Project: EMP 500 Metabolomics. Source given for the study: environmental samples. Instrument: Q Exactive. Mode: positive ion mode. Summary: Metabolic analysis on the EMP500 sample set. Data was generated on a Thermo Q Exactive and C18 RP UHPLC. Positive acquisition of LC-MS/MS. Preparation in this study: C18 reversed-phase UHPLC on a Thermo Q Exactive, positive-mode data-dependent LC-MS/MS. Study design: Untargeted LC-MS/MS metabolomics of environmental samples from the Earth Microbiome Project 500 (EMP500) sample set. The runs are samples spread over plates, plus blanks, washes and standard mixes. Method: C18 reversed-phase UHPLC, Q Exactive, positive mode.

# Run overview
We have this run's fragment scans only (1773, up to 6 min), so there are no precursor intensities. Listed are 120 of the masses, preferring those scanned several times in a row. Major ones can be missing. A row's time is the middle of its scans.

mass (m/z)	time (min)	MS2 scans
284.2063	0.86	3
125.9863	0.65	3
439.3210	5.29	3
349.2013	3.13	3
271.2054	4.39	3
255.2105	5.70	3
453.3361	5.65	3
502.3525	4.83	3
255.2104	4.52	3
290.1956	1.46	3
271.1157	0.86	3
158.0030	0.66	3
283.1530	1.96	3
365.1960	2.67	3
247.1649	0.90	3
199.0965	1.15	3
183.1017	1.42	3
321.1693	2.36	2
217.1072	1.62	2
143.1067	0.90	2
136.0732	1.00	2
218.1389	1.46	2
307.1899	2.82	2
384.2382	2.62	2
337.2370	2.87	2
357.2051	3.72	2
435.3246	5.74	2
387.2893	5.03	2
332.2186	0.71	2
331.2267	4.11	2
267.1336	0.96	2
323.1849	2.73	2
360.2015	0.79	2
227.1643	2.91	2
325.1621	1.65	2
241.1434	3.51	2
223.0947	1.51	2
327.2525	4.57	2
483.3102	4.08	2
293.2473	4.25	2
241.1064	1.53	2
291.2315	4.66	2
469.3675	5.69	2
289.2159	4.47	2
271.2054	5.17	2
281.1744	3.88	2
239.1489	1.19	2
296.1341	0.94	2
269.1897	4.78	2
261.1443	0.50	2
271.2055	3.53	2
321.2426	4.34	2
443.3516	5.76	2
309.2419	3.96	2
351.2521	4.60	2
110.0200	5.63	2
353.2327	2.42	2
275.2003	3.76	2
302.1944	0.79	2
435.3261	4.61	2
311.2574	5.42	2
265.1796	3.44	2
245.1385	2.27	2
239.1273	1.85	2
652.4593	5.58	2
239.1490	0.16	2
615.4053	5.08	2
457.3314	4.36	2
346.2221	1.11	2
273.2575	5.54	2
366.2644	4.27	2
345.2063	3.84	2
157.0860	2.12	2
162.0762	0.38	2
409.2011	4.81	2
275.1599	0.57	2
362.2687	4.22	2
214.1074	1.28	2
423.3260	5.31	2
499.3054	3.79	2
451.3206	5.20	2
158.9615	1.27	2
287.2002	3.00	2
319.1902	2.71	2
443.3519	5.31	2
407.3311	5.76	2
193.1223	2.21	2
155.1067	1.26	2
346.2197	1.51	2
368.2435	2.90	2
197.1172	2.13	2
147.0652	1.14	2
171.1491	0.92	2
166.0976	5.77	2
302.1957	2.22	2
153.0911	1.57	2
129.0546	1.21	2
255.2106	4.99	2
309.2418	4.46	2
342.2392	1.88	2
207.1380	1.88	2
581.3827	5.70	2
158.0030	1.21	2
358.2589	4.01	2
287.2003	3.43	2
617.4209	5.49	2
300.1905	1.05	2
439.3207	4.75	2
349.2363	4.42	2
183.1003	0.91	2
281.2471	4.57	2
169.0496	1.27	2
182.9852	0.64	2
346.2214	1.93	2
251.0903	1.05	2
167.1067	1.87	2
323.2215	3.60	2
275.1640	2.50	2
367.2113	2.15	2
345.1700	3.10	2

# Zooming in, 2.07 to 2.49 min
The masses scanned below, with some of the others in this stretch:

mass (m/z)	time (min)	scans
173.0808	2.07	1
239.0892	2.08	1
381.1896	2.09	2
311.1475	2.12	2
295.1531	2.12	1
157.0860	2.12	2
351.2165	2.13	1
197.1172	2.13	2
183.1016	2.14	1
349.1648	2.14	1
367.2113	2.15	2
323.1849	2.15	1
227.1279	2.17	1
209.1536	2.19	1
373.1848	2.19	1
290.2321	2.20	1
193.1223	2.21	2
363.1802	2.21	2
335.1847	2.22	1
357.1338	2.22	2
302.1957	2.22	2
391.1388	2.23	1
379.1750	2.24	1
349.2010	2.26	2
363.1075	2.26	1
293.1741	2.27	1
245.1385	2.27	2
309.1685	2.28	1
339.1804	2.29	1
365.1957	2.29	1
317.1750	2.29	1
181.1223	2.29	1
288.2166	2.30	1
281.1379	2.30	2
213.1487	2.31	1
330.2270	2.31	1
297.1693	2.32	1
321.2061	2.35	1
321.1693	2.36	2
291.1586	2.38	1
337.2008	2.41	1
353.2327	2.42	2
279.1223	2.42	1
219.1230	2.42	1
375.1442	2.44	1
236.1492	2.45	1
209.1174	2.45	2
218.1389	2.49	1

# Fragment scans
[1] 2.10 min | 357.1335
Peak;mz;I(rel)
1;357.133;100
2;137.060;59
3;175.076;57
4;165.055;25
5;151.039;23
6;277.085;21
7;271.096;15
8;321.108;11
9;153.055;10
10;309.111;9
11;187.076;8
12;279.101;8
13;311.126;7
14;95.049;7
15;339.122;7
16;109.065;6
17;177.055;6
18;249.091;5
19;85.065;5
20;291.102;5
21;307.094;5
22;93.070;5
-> Composition C20H21O6+; not identified further. Estimated probability 1.00.
Peak assignments:
85.065: C5H9O+
93.070: C7H9+
95.049: C6H7O+
109.065: C7H9O+
137.060: C8H9O2+
151.039: C8H7O3+
153.055: C8H9O3+
165.055: C9H9O3+
175.076: C11H11O2+
177.055: C10H9O3+
187.076: C12H11O2+
249.091: C17H13O2+
271.096: C16H15O4+ loss of C4H6O2
277.085: C18H13O3+
279.101: C18H15O3+ loss of C2H6O3
291.102: C19H15O3+
309.111: C19H17O4+ loss of CH4O2
339.122: C20H19O5+ loss of H2O
357.133: precursor

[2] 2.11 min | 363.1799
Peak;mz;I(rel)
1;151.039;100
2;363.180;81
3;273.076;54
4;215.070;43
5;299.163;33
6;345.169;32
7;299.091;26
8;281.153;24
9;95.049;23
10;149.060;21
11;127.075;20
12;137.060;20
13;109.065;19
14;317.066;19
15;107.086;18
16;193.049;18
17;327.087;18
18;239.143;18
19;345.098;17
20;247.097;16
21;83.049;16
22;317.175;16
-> Composition C20H27O6+; not identified further. Estimated probability 0.99.
Peak assignments:
83.049: C5H7O+
95.049: C6H7O+
107.086: C8H11+
109.065: C7H9O+
127.075: C7H11O2+
137.060: C8H9O2+
149.060: C9H9O2+
151.039: C8H7O3+
193.049: C10H9O4+
215.070: C13H11O3+
239.143: C17H19O+
247.097: C14H15O4+
281.153: C19H21O2+
317.175: C19H25O4+ loss of CH2O2
345.169: C20H25O5+ loss of H2O
363.180: precursor

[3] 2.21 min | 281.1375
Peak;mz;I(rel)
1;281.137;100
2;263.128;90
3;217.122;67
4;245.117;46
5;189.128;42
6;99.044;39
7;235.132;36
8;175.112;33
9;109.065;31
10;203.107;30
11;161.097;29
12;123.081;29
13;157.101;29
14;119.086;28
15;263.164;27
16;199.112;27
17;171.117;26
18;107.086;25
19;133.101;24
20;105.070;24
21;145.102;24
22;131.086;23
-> Likely formula C15H20O5 ([M+H]+, ion C15H21O5+). Estimated probability 0.82. Likely class: Prenol lipids.
Peak assignments:
99.044: C5H7O2+
105.070: C8H9+
107.086: C8H11+
109.065: C7H9O+
119.086: C9H11+
123.081: C8H11O+
157.101: C12H13+
161.097: C11H13O+
171.117: C13H15+
175.112: C12H15O+
189.128: C13H17O+ loss of C2H4O4
199.112: C14H15O+
203.107: C13H15O2+ loss of C2H6O3
217.122: C14H17O2+ loss of CH2O2 + H2O
235.132: C14H19O3+ loss of CH2O2
245.117: C15H17O3+ loss of 2 H2O
263.128: C15H19O4+ loss of H2O
281.137: precursor

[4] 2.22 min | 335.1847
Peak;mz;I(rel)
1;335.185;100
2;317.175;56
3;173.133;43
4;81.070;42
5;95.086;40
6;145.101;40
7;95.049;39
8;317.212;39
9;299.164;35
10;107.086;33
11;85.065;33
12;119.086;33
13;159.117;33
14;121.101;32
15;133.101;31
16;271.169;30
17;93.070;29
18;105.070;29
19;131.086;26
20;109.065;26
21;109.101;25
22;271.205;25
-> Formula only (level 4): ion C19H27O5+; adduct uncertain.
Peak assignments:
81.070: C6H9+
85.065: C5H9O+
93.070: C7H9+
95.049: C6H7O+
95.086: C7H11+
105.070: C8H9+
107.086: C8H11+
109.065: C7H9O+
109.101: C8H13+
119.086: C9H11+
271.169: C18H23O2+ loss of CH2O2 + H2O
299.164: C19H23O3+ loss of 2 H2O
317.175: C19H25O4+ loss of H2O
335.185: precursor

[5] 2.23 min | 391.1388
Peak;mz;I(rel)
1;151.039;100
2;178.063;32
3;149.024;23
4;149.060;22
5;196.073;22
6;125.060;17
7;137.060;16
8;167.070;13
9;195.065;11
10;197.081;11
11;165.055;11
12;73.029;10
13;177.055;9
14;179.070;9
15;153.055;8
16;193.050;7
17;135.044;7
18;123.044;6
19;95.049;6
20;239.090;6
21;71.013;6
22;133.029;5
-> Composition C20H23O8+; not identified further. Estimated probability 0.94.
Peak assignments:
71.013: C3H3O2+
73.029: C3H5O2+
95.049: C6H7O+
123.044: C7H7O2+
125.060: C7H9O2+
133.029: C8H5O2+
135.044: C8H7O2+
137.060: C8H9O2+
149.024: C8H5O3+
149.060: C9H9O2+
151.039: C8H7O3+
153.055: C8H9O3+
165.055: C9H9O3+
167.070: C9H11O3+
177.055: C10H9O3+
178.063: C10H10O3+•
179.070: C10H11O3+
193.050: C10H9O4+
195.065: C10H11O4+
196.073: C10H12O4+•
197.081: C10H13O4+

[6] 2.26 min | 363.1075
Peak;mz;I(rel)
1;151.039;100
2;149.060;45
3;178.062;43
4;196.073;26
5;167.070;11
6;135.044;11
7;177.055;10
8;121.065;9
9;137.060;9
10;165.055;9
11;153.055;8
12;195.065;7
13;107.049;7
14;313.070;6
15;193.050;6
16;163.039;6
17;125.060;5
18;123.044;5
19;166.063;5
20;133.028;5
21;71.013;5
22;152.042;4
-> Likely formula C18H18O8 ([M+H]+, ion C18H19O8+). Estimated probability 0.88.
Peak assignments:
71.013: C3H3O2+
107.049: C7H7O+
121.065: C8H9O+
123.044: C7H7O2+
125.060: C7H9O2+
133.028: C8H5O2+
135.044: C8H7O2+
137.060: C8H9O2+
149.060: C9H9O2+
151.039: C8H7O3+
153.055: C8H9O3+
163.039: C9H7O3+
165.055: C9H9O3+
167.070: C9H11O3+
177.055: C10H9O3+
178.062: C10H10O3+•
193.050: C10H9O4+
195.065: C10H11O4+
196.073: C10H12O4+•
313.070: C17H13O6+
Possible structures for C18H18O8 [M+H]+ (probability):
COc1cc(C(=O)C(CO)Oc2ccc(C(=O)O)cc2OC)ccc1O (in silico), p=18%
not listed, p=82%

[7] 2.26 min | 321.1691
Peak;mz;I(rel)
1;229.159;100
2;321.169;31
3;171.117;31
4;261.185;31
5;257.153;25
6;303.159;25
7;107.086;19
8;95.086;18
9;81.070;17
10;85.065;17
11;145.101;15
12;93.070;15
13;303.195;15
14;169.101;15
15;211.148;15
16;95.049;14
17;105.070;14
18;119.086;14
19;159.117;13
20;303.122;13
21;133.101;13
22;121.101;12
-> Composition C18H25O5+; not identified further. Estimated probability 1.00.
Peak assignments:
81.070: C6H9+
85.065: C5H9O+
93.070: C7H9+
95.049: C6H7O+
95.086: C7H11+
105.070: C8H9+
107.086: C8H11+
119.086: C9H11+
169.101: C13H13+
171.117: C13H15+
211.148: C16H19+
229.159: C16H21O+ loss of C2H4O4
257.153: C17H21O2+ loss of CH2O2 + H2O
303.159: C18H23O4+ loss of H2O
321.169: precursor

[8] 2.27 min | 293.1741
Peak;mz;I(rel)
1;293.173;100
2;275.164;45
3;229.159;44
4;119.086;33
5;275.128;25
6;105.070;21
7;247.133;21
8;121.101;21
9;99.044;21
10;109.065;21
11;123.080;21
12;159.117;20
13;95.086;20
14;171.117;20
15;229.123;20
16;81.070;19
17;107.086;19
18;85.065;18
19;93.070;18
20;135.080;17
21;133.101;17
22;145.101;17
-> Likely formula C17H24O4 ([M+H]+, ion C17H25O4+). Estimated probability 0.82.
Peak assignments:
81.070: C6H9+
85.065: C5H9O+
93.070: C7H9+
95.086: C7H11+
99.044: C5H7O2+
105.070: C8H9+
107.086: C8H11+
109.065: C7H9O+
119.086: C9H11+
123.080: C8H11O+
135.080: C9H11O+
171.117: C13H15+
229.123: C15H17O2+
229.159: C16H21O+ loss of CH2O2 + H2O
247.133: C15H19O3+ loss of C2H6O
275.164: C17H23O3+ loss of H2O
293.173: precursor

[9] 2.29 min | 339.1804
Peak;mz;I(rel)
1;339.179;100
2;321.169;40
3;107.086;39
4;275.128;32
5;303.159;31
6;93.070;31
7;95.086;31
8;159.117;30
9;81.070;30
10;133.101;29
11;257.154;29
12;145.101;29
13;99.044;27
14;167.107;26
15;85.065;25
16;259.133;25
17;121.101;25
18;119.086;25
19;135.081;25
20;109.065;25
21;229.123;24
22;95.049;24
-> Tentative composition C18H27O6+. Estimated probability 0.88.
Peak assignments:
81.070: C6H9+
85.065: C5H9O+
93.070: C7H9+
95.049: C6H7O+
95.086: C7H11+
99.044: C5H7O2+
107.086: C8H11+
109.065: C7H9O+
119.086: C9H11+
135.081: C9H11O+
167.107: C10H15O2+
229.123: C15H17O2+
257.154: C17H21O2+
259.133: C16H19O3+
275.128: C16H19O4+
303.159: C18H23O4+ loss of 2 H2O
321.169: C18H25O5+ loss of H2O
339.179: precursor

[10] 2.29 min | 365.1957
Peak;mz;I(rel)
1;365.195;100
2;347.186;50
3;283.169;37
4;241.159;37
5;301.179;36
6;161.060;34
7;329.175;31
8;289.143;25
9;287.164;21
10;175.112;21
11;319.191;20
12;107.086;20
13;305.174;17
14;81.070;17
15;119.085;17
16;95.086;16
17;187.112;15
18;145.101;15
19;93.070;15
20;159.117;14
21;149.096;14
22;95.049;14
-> Likely formula C20H28O6 ([M+H]+, ion C20H29O6+). Estimated probability 0.82.
Peak assignments:
81.070: C6H9+
93.070: C7H9+
95.049: C6H7O+
95.086: C7H11+
107.086: C8H11+
119.085: C9H11+
161.060: C10H9O2+
175.112: C12H15O+
187.112: C13H15O+
241.159: C17H21O+
283.169: C19H23O2+
287.164: C18H23O3+ loss of C2H6O3
289.143: C17H21O4+ loss of C3H8O2
301.179: C19H25O3+ loss of CH2O2 + H2O
305.174: C18H25O4+ loss of C2H4O2
319.191: C19H27O4+ loss of CH2O2
329.175: C20H25O4+ loss of 2 H2O
347.186: C20H27O5+ loss of H2O
365.195: precursor
Possible structures for C20H28O6 [M+H]+ (probability):
C=C1C(=O)OC(C(C)(O)CC=CC2(C)CCC(=O)O2)CC1CCC(C)=O, p=6%
CC12CCCC34COC(C)(CC(OC1=O)C23)C41CCC2(COC(O)C2)O1, p=5%
CC(=O)CC1OC2C3C(CC(=O)C(C)(O)C13)C(C)COC2(C)C=CC=O, p=4%
not listed, p=85%

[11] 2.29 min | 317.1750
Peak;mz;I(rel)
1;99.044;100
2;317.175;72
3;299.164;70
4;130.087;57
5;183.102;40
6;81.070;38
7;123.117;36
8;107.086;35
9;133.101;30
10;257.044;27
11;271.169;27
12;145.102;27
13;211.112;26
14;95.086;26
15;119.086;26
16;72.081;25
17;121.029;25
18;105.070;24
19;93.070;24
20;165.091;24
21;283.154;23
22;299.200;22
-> Mass differences fit H2O to 299.164, CH2O2 to 271.169. Small ions: 130.087 C6H12NO2+, 119.086 C9H11+, 107.086 C8H11+, 105.070 C8H9+, 99.044 C5H7O2+, 95.086 C7H11+, 93.070 C7H9+, 81.070 C6H9+, 72.081 C4H10N+.

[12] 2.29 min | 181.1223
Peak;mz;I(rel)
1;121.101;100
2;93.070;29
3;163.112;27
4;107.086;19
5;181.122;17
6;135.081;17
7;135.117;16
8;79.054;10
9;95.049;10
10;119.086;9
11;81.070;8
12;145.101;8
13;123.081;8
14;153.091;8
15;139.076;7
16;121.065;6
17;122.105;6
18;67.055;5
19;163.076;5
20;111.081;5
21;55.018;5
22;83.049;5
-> Composition C11H17O2+; not identified further. Estimated probability 1.00.
Peak assignments:
55.018: C3H3O+
67.055: C5H7+
79.054: C6H7+
81.070: C6H9+
83.049: C5H7O+ loss of C6H10O
93.070: C7H9+ loss of C4H8O2
95.049: C6H7O+ loss of C5H10O
107.086: C8H11+ loss of C3H6O2
111.081: C7H11O+ loss of C4H6O
119.086: C9H11+ loss of C2H6O2
121.065: C8H9O+ loss of C3H8O
123.081: C8H11O+ loss of C3H6O
135.081: C9H11O+ loss of C2H6O
139.076: C8H11O2+ loss of C3H6
153.091: C9H13O2+ loss of C2H4
163.112: C11H15O+ loss of H2O
181.122: precursor

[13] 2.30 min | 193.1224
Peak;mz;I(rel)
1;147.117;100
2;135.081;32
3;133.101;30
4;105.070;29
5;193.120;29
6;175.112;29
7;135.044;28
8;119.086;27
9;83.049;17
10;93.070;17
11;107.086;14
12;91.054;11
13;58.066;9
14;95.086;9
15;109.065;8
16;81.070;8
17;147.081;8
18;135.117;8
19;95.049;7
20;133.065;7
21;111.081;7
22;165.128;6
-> Composition C12H17O2+; not identified further. Estimated probability 1.00.
Peak assignments:
81.070: C6H9+
83.049: C5H7O+
91.054: C7H7+
93.070: C7H9+
95.049: C6H7O+ loss of C6H10O
95.086: C7H11+ loss of C5H6O2
105.070: C8H9+ loss of C4H8O2
107.086: C8H11+ loss of C4H6O2
109.065: C7H9O+ loss of C5H8O
111.081: C7H11O+ loss of C5H6O
119.086: C9H11+ loss of C3H6O2
133.065: C9H9O+ loss of C3H8O
135.044: C8H7O2+ loss of C4H10
135.081: C9H11O+ loss of C3H6O
147.081: C10H11O+ loss of C2H6O
165.128: C11H17O+ loss of CO
175.112: C12H15O+ loss of H2O
193.120: precursor

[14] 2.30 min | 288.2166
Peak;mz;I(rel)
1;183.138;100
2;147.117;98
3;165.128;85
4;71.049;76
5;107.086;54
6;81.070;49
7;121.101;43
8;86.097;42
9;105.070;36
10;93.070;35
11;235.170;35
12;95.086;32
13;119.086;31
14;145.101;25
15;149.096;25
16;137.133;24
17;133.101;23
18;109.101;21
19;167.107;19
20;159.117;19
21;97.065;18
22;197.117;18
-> Composition C15H30NO4+; not identified further. Estimated probability 1.00.
Peak assignments:
71.049: C4H7O+
81.070: C6H9+
93.070: C7H9+
95.086: C7H11+
97.065: C6H9O+
105.070: C8H9+
107.086: C8H11+
109.101: C8H13+
119.086: C9H11+
137.133: C10H17+
183.138: C11H19O2+
235.170: C15H23O2+ loss of 2 H2O + NH3

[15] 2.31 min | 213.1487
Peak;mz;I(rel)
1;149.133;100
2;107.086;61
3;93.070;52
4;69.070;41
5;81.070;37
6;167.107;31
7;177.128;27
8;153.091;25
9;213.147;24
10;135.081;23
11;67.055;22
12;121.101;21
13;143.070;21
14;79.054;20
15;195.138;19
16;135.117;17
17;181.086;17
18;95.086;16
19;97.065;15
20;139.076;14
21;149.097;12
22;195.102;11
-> Composition C12H21O3+; not identified further. Estimated probability 1.00.
Peak assignments:
67.055: C5H7+
69.070: C5H9+
79.054: C6H7+
81.070: C6H9+
93.070: C7H9+
95.086: C7H11+
97.065: C6H9O+
107.086: C8H11+
135.081: C9H11O+
139.076: C8H11O2+ loss of C4H10O
143.070: C7H11O3+ loss of C5H10
149.133: C11H17+ loss of CH2O2 + H2O
153.091: C9H13O2+ loss of C3H8O
167.107: C10H15O2+ loss of C2H6O
177.128: C12H17O+ loss of 2 H2O
195.138: C12H19O2+ loss of H2O
213.147: precursor

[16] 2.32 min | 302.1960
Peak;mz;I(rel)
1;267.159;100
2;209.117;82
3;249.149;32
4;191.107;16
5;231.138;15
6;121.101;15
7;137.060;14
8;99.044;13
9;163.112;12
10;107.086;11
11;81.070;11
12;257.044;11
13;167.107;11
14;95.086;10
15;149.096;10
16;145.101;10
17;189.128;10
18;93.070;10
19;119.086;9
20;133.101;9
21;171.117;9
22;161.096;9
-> Likely formula C15H24O5 ([M+NH4]+, ion C15H28NO5+). Estimated probability 0.95.
Peak assignments:
81.070: C6H9+
93.070: C7H9+
95.086: C7H11+
99.044: C5H7O2+
107.086: C8H11+
119.086: C9H11+
137.060: C8H9O2+
161.096: C11H13O+
163.112: C11H15O+
167.107: C10H15O2+
171.117: C13H15+
189.128: C13H17O+
191.107: C12H15O2+
209.117: C12H17O3+
231.138: C15H19O2+
249.149: C15H21O3+ loss of 2 H2O + NH3
267.159: C15H23O4+ loss of H2O + NH3

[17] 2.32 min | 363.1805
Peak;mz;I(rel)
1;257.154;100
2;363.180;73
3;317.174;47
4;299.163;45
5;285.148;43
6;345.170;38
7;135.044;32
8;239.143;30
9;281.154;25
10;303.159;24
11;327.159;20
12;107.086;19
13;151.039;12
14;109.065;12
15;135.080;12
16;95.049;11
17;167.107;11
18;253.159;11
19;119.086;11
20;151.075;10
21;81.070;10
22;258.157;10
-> Likely formula C20H26O6 ([M+H]+, ion C20H27O6+). Estimated probability 0.95.
Peak assignments:
81.070: C6H9+
95.049: C6H7O+
107.086: C8H11+
109.065: C7H9O+
119.086: C9H11+
135.044: C8H7O2+
135.080: C9H11O+
151.039: C8H7O3+
151.075: C9H11O2+
167.107: C10H15O2+
239.143: C17H19O+
253.159: C18H21O+
257.154: C17H21O2+
281.154: C19H21O2+
285.148: C18H21O3+ loss of C2H6O3
299.163: C19H23O3+ loss of CH2O2 + H2O
303.159: C18H23O4+ loss of C2H4O2
317.174: C19H25O4+ loss of CH2O2
327.159: C20H23O4+ loss of 2 H2O
345.170: C20H25O5+ loss of H2O
363.180: precursor

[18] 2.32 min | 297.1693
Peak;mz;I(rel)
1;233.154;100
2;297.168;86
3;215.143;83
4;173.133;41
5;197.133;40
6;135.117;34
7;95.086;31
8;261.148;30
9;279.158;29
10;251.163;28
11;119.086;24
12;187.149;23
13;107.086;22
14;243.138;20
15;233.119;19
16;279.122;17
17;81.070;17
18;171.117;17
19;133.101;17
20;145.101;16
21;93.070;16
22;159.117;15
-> Likely formula C16H24O5 ([M+H]+, ion C16H25O5+). Estimated probability 0.70.
Peak assignments:
81.070: C6H9+
93.070: C7H9+
95.086: C7H11+
107.086: C8H11+
119.086: C9H11+
171.117: C13H15+
187.149: C14H19+
197.133: C15H17+
215.143: C15H19O+
233.154: C15H21O2+ loss of CH2O2 + H2O
243.138: C16H19O2+ loss of 3 H2O
261.148: C16H21O3+ loss of 2 H2O
297.168: precursor
Possible structures for C16H24O5 [M+H]+ (probability):
Asperolide C, CC1(C(=O)O)CCCC2(C)C3CC(=O)OC3(CO)CCC12, p=6%
C=C1C(O)CC2C(C)(C(=O)O)CCCC2(C)C1CC(=O)O, p=5%
not listed, p=89%

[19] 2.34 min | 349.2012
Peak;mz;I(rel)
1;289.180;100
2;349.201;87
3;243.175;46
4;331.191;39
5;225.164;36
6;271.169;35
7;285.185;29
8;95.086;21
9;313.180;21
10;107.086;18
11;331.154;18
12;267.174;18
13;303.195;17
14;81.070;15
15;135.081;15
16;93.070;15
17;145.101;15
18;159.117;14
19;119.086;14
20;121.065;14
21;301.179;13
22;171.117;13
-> Composition C20H29O5+; not identified further. Estimated probability 1.00.
Peak assignments:
81.070: C6H9+
93.070: C7H9+
95.086: C7H11+
107.086: C8H11+
119.086: C9H11+
121.065: C8H9O+
135.081: C9H11O+
171.117: C13H15+
225.164: C17H21+
243.175: C17H23O+
267.174: C19H23O+
271.169: C18H23O2+ loss of C2H6O3
285.185: C19H25O2+ loss of CH2O2 + H2O
289.180: C18H25O3+ loss of C2H4O2
301.179: C19H25O3+ loss of CH4O2
303.195: C19H27O3+ loss of CH2O2
313.180: C20H25O3+ loss of 2 H2O
331.191: C20H27O4+ loss of H2O
349.201: precursor

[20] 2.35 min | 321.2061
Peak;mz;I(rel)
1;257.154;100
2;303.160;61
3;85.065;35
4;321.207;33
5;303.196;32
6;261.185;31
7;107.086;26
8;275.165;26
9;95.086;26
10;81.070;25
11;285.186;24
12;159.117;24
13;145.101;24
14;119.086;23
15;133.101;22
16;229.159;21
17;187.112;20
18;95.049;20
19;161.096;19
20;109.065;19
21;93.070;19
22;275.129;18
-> Composition C19H29O4+; not identified further. Estimated probability 1.00.
Peak assignments:
81.070: C6H9+
85.065: C5H9O+
93.070: C7H9+
95.049: C6H7O+
95.086: C7H11+
107.086: C8H11+
109.065: C7H9O+
119.086: C9H11+
161.096: C11H13O+
187.112: C13H15O+
229.159: C16H21O+ loss of C3H8O3
257.154: C17H21O2+
261.185: C17H25O2+ loss of C2H4O2
275.165: C17H23O3+ loss of C2H6O
285.186: C19H25O2+ loss of 2 H2O
303.196: C19H27O3+ loss of H2O
321.207: precursor

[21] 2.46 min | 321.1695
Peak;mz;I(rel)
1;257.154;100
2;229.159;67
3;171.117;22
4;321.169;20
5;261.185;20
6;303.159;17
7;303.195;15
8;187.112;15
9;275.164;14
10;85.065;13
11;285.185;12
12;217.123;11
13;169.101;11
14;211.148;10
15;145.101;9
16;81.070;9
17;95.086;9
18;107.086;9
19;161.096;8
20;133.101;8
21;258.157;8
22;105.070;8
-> Likely formula C18H24O5 ([M+H]+, ion C18H25O5+). Estimated probability 0.94.
Peak assignments:
81.070: C6H9+
85.065: C5H9O+
95.086: C7H11+
105.070: C8H9+
107.086: C8H11+
161.096: C11H13O+
169.101: C13H13+
171.117: C13H15+
187.112: C13H15O+
211.148: C16H19+
217.123: C14H17O2+
229.159: C16H21O+ loss of C2H4O4
257.154: C17H21O2+ loss of CH2O2 + H2O
275.164: C17H23O3+ loss of CH2O2
303.159: C18H23O4+ loss of H2O
321.169: precursor

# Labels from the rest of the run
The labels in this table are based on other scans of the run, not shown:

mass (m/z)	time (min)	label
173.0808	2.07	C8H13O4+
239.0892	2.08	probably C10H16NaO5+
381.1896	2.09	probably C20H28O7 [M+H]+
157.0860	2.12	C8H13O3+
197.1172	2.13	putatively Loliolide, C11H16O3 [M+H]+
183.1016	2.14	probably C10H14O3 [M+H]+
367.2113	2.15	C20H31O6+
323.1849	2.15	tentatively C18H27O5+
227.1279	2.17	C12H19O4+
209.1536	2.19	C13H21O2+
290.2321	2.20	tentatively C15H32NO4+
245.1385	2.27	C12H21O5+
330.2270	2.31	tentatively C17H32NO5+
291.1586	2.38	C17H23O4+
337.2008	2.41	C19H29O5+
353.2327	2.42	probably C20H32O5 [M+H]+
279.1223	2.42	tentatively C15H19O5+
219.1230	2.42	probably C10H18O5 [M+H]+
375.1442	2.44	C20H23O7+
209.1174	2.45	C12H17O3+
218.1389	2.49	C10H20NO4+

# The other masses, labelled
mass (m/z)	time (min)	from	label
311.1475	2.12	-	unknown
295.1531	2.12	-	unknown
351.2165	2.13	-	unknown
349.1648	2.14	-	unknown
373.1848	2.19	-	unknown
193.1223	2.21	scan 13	C12H17O2+
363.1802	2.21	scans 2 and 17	probably C20H26O6 [M+H]+
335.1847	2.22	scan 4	C19H27O5+
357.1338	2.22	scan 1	C20H21O6+
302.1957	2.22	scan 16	probably C15H24O5 [M+NH4]+
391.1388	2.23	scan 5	C20H23O8+
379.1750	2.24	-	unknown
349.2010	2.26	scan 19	C20H29O5+
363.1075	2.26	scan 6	probably C18H18O8 [M+H]+
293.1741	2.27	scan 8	probably C17H24O4 [M+H]+
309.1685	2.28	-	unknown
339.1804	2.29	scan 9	tentatively C18H27O6+
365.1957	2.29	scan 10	probably C20H28O6 [M+H]+
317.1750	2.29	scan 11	unknown
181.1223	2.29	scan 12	C11H17O2+
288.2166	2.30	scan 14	C15H30NO4+
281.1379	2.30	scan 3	probably C15H20O5 [M+H]+
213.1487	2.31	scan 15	C12H21O3+
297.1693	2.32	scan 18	probably C16H24O5 [M+H]+
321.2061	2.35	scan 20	C19H29O4+
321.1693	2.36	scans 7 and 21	probably C18H24O5 [M+H]+
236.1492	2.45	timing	probably [M+NH4]+ of the molecule that gives 219.1230 (C10H18O5)

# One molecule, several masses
- At 2.42 min, 2 masses probably come from one molecule, C10H18O5: 219.1230 [M+H]+ and 236.1492 [M+NH4]+.